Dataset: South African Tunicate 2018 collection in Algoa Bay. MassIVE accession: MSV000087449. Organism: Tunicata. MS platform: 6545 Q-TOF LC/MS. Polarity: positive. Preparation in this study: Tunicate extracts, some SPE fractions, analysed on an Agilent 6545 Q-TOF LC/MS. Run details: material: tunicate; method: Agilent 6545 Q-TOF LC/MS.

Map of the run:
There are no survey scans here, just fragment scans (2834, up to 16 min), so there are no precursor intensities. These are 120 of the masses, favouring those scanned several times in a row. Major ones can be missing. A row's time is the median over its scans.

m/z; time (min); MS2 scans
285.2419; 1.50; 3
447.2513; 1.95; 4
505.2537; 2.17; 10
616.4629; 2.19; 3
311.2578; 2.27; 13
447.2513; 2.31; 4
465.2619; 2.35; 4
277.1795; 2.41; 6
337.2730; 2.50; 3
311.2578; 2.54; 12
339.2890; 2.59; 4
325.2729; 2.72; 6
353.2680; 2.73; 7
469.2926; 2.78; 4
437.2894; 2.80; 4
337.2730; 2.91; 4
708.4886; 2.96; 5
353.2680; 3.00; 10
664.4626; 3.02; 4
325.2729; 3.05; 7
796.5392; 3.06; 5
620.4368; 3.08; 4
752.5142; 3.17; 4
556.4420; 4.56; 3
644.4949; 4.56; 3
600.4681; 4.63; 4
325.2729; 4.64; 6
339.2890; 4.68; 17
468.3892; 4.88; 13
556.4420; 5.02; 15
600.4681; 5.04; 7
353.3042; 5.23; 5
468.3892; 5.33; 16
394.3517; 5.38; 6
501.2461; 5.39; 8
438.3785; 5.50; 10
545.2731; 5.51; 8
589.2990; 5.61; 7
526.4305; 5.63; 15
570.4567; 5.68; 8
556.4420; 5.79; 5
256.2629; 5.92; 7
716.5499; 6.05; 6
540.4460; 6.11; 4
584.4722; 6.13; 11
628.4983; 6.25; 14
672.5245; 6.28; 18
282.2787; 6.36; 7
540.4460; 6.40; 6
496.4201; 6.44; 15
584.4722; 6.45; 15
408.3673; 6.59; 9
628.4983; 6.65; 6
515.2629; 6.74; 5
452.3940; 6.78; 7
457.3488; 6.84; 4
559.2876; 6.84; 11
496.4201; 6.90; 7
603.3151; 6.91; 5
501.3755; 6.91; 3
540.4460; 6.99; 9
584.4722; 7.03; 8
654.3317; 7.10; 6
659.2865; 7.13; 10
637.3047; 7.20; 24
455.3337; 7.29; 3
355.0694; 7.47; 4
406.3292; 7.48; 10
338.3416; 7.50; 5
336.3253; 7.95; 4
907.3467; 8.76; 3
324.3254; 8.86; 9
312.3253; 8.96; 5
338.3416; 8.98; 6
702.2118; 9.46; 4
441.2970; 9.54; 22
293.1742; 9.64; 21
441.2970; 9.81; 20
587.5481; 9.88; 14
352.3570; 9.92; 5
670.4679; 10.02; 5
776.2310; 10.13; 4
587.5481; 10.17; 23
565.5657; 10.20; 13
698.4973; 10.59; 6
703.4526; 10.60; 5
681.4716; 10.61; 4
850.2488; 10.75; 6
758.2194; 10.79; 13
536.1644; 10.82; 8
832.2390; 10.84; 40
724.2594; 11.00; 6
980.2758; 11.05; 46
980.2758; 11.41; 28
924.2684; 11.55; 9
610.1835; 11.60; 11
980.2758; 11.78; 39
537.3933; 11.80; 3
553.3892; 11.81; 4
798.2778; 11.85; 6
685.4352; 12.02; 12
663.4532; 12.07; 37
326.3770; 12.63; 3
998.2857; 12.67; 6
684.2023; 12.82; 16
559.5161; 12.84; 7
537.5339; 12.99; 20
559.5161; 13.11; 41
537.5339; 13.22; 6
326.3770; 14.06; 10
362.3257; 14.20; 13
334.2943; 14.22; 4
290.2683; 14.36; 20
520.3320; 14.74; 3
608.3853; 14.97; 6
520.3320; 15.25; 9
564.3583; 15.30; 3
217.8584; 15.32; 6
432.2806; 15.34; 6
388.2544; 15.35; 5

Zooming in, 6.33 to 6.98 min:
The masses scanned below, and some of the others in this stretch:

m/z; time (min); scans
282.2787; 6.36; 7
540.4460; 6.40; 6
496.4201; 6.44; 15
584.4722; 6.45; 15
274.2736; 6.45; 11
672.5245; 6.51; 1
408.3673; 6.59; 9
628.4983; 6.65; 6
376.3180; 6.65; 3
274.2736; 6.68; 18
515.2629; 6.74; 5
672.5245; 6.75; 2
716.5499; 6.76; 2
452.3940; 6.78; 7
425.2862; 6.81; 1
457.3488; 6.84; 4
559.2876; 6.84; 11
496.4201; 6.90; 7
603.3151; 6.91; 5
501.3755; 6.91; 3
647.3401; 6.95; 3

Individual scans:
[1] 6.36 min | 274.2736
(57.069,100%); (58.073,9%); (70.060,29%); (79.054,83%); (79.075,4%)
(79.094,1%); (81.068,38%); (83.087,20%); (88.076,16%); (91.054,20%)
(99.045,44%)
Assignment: Ion formula C16H36NO2+; adduct and structure open.

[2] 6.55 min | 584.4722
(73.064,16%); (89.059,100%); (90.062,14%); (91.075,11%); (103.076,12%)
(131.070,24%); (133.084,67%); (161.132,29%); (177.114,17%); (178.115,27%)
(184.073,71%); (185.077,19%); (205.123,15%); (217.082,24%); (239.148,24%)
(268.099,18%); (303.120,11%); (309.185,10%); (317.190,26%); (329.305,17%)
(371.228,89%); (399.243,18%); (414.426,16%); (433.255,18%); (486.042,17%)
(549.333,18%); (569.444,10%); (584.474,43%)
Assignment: Small ions: 161.132 C12H17+, 103.076 C5H11O2+, 91.075 C4H11O2+, 89.059 C4H9O2+. No confident formula. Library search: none.

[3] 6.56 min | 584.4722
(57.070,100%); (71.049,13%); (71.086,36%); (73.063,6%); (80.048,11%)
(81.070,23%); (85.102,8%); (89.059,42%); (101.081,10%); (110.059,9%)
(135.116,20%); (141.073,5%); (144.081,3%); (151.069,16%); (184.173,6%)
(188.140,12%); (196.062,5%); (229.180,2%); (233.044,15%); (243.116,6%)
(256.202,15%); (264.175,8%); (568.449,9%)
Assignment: Assigned ions: 89.059 C4H9O2+, 71.086 C5H11+, 57.070 C4H9+. Likely CCCCCCCCCCCCCCOCCOCCOCCOCCOCCOCCOCCOCCO or a close isomer (C30H62O9, [M+NH4]+).

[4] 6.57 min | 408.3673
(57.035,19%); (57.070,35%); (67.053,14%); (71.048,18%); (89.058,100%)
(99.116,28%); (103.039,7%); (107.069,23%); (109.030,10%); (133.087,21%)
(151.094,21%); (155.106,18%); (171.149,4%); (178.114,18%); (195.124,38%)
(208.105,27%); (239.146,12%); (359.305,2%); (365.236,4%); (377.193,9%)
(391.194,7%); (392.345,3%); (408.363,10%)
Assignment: Ion formula C22H50NO5+; adduct and structure open. This scan alone may not settle the call.

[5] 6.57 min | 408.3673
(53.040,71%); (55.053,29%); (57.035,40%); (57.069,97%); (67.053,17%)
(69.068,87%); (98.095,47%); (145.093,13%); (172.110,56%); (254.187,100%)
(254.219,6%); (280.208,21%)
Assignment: Ion formula C22H50NO5+; adduct and structure open. This scan alone may not settle the call.

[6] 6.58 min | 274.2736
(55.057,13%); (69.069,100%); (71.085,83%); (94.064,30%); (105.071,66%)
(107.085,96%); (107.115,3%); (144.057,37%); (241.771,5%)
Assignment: Assigned ions: 107.085 C8H11+, 69.069 C5H9+. Ion formula probably C16H36NO2+.
Chance of each structure for C16H32O2 [M+NH4]+:
- tetradecan-5-yl acetate, CCCCCCCCCC(CCCC)OC(C)=O, p=8%
- 1,1-diethoxycyclododecane, CCOC1(OCC)CCCCCCCCCCC1, p=4%
- not listed, p=88%

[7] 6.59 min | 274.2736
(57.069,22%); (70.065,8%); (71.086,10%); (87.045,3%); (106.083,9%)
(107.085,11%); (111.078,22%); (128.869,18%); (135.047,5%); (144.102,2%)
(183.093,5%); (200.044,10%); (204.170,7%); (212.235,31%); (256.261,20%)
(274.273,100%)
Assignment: Likely formula C16H35NO2 ([M+H]+, ion C16H36NO2+).

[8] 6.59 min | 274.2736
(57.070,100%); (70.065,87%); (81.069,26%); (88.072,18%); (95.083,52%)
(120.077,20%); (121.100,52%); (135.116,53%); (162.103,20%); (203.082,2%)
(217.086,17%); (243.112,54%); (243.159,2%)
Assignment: Likely formula C16H35NO2 ([M+H]+, ion C16H36NO2+). Likely class: Fatty Acyls.
Chance of each structure:
- Lauryldiethanolamine, CCCCCCCCCCCCN(CCO)CCO as [M+H]+, p=30%
- Ethyl myristate, CCCCCCCCCCCCCC(=O)OCC as [M+NH4]+, p=9%
- Hexyl decanoate, CCCCCCCCCC(=O)OCCCCCC as [M+NH4]+, p=3%
- Methyl pentadecanoate, CCCCCCCCCCCCCCC(=O)OC as [M+NH4]+, p=3%
- not listed, p=55%

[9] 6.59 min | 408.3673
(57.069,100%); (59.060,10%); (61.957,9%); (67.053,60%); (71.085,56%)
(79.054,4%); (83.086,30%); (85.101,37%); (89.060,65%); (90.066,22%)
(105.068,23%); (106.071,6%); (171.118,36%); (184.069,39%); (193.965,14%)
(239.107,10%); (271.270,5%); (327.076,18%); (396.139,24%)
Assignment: [M+NH4]+ of C22H46O5; a weak lead is 2-[2-[2-(2-tetradecoxyethoxy)ethoxy]ethoxy]ethanol, CCCCCCCCCCCCCCOCCOCCOCCOCCO or something close to it. Likely class: Organooxygen compounds. This scan alone may not settle the call.

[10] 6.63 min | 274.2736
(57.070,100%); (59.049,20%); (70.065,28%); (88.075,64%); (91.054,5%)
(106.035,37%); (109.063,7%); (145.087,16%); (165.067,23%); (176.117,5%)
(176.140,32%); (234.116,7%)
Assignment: Ion formula C16H36NO2+; adduct and structure open.
Chance of each structure:
- Lauryldiethanolamine, CCCCCCCCCCCCN(CCO)CCO as [M+H]+, p=20%
- 2-[2-ethyldecyl(2-hydroxyethyl)amino]ethanol, CCCCCCCCC(CC)CN(CCO)CCO as [M+H]+, p=5%
- Palmitic acid, CCCCCCCCCCCCCCCC(=O)O as [M+NH4]+, p=4%
- not listed, p=71%

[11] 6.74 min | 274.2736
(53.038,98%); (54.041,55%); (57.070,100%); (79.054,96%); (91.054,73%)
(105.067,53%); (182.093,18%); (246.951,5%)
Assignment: Ion formula C16H36NO2+; adduct and structure open.

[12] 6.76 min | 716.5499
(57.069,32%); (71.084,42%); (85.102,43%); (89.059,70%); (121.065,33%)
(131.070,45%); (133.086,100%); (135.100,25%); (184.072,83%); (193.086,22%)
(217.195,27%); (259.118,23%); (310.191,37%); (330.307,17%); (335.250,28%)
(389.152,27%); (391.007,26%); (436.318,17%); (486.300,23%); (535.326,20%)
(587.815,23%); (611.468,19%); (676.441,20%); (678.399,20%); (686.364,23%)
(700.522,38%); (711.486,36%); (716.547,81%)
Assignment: Small ions: 133.086 C6H13O3+, 121.065 C8H9O+, 89.059 C4H9O2+. No confident formula. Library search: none.

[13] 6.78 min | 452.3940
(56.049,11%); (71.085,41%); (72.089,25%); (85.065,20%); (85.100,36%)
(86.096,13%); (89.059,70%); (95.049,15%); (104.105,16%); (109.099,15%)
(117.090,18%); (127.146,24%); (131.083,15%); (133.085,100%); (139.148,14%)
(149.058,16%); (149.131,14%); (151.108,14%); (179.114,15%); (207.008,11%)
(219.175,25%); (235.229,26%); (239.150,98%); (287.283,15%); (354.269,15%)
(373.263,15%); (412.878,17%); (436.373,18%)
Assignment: Peaks explained: 219.175 C15H23O+, 139.148 C10H19+, 95.049 C6H7O+, 85.065 C5H9O+, 71.085 C5H11+. Ion formula probably C24H54NO6+.

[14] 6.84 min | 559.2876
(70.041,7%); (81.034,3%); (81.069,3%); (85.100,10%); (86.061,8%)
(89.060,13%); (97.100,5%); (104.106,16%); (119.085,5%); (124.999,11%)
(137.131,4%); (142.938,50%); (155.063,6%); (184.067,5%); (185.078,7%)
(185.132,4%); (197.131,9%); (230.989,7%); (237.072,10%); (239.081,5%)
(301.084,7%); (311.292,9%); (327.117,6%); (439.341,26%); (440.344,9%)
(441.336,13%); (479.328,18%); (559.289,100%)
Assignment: Small ions: 119.085 C9H11+, 104.106 C5H14NO+, 89.060 C4H9O2+, 86.061 C4H8NO+, 85.100 C6H13+. No confident formula. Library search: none.

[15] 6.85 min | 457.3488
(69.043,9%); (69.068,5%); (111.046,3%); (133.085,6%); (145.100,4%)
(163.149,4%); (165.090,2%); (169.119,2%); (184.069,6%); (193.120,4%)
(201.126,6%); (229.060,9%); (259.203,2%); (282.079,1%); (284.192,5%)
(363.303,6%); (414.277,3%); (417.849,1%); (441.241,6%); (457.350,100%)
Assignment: Ion formula C24H50NaO6+; adduct and structure open. This ion alone may not settle the call.

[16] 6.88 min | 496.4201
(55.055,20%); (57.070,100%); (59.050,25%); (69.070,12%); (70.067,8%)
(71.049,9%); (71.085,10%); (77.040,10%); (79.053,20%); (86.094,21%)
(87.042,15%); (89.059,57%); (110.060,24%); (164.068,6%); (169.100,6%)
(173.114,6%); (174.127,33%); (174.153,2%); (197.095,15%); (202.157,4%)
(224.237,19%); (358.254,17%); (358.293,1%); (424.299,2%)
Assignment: Fragment formulas: 224.237 C15H30N+, 174.127 C12H16N+, 69.070 C5H9+, 59.050 C3H7O+, 57.070 C4H9+, 55.055 C4H7+. Ion formula probably C26H58NO7+.

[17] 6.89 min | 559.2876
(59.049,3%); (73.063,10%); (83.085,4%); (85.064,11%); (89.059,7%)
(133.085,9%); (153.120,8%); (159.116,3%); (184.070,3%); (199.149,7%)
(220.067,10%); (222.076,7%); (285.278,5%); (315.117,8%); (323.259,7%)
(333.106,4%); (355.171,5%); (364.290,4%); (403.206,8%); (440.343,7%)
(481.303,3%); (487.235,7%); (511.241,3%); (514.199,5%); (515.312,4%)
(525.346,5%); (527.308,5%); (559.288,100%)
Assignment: Small ions: 159.116 C12H15+, 89.059 C4H9O2+, 83.085 C6H11+, 59.049 C3H7O+. No confident formula. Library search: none.

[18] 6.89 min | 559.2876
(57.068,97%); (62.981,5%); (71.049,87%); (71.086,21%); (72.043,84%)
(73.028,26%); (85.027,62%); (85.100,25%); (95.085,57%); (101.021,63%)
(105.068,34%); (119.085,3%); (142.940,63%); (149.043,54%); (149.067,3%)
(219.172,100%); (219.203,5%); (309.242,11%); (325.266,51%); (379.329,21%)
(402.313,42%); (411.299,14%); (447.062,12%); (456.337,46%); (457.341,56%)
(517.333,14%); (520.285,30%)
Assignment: Ion formula probably C29H44NaO9+.

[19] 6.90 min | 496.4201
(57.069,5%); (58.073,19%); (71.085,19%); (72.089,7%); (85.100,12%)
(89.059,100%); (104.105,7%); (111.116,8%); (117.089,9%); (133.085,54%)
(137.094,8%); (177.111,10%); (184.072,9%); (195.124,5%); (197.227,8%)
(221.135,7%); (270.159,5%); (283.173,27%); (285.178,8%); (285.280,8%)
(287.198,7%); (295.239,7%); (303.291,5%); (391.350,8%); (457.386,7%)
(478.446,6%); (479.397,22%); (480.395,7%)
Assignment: Likely formula C26H54O7 ([M+NH4]+, ion C26H58NO7+). This scan alone may not settle the call.
Chance of each structure for C26H54O7 [M+NH4]+:
- 3,6,9,12,15,18-Hexaoxadotriacontan-1-ol, CCCCCCCCCCCCCCOCCOCCOCCOCCOCCOCCO, p=33%
- not listed, p=67%

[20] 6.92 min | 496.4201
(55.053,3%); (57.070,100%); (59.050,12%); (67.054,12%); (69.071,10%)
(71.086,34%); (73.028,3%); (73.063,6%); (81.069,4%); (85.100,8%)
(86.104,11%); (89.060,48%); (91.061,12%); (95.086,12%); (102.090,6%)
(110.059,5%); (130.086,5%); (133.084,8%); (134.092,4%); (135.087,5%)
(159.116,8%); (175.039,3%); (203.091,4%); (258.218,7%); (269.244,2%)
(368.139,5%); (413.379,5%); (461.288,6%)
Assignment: Fragments: 95.086 C7H11+, 71.086 C5H11+, 67.054 C5H7+, 57.070 C4H9+. Ion formula probably C26H58NO7+.
Chance of each structure for C26H54O7 [M+NH4]+:
- 3,6,9,12,15,18-Hexaoxadotriacontan-1-ol, CCCCCCCCCCCCCCOCCOCCOCCOCCOCCOCCO, p=38%
- not listed, p=62%

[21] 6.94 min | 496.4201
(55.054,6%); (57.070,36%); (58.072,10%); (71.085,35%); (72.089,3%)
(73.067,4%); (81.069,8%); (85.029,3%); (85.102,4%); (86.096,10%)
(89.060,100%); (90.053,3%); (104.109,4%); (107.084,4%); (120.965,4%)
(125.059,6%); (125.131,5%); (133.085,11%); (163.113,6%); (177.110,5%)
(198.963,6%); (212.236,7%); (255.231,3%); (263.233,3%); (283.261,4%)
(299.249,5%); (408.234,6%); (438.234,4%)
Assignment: Likely formula C26H54O7 ([M+NH4]+, ion C26H58NO7+). Likely class: Organooxygen compounds.
Chance of each structure for C26H54O7 [M+NH4]+:
- 3,6,9,12,15,18-Hexaoxadotriacontan-1-ol, CCCCCCCCCCCCCCOCCOCCOCCOCCOCCOCCO, p=38%
- CCCCCCCCCCOCCOCCOCCOCCOCCOCCOCCCC, p=9%
- CCCCCCCCOCCOCCOCCOCCOCCOCCOCCCCCC, p=4%
- CCCCCCCOCCOCCOCCOCCOCCOCCOCCCCCCC, p=4%
- not listed, p=45%

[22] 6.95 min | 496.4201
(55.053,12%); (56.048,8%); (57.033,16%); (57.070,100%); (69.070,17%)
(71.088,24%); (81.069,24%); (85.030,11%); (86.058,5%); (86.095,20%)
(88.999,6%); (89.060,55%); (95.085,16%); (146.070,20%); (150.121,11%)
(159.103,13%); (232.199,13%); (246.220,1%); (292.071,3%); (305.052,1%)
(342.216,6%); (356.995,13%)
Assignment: Fragments: 95.085 C7H11+, 69.070 C5H9+, 57.070 C4H9+. Likely formula C26H54O7 ([M+NH4]+, ion C26H58NO7+).
Chance of each structure for C26H54O7 [M+NH4]+:
- 3,6,9,12,15,18-Hexaoxadotriacontan-1-ol, CCCCCCCCCCCCCCOCCOCCOCCOCCOCCOCCO, p=46%
- not listed, p=54%

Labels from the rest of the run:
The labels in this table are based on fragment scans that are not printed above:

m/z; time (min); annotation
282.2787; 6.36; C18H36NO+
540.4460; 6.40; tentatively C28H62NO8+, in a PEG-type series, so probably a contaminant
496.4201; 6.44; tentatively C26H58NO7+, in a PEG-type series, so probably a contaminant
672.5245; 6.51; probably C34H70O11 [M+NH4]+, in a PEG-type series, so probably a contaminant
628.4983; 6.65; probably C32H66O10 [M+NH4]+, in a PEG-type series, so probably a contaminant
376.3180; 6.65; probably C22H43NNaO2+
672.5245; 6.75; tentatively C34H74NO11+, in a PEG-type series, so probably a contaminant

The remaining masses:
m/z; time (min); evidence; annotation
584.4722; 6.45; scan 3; likely CCCCCCCCCCCCCCOCCOCCOCCOCCOCCOCCOCCOCCO or an isomer, C30H62O9 [M+NH4]+, usually a lab contaminant
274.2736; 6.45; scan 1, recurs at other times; C16H36NO2+ (perhaps background, or a peak's tail)
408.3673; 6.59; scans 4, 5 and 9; tentatively 2-[2-[2-(2-tetradecoxyethoxy)ethoxy]ethoxy]ethanol or an isomer, C22H46O5 [M+NH4]+, usually a lab contaminant
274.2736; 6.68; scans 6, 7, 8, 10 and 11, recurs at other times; probably C16H35NO2 [M+H]+ (perhaps background, or a peak's tail)
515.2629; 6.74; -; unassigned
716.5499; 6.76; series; likely an ethoxylated polymer, in a series 44.026 Da apart in neutral mass
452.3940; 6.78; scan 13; tentatively C24H54NO6+, in a PEG-type series, so probably a contaminant
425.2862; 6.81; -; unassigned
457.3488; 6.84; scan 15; probably C24H50NaO6+
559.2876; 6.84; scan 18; tentatively C29H44NaO9+
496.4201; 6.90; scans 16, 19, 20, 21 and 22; probably C26H54O7 [M+NH4]+, in a PEG-type series, so probably a contaminant
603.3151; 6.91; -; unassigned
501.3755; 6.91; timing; probably [M+Na]+ of the molecule that gives 496.4201 (C26H54O7), in a PEG-type series, so probably a contaminant
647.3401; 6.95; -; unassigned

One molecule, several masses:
- At 6.90 min, 2 masses probably come from one molecule, C26H54O7, in a PEG-type series, so probably a contaminant: 496.4201 [M+NH4]+ and 501.3755 [M+Na]+.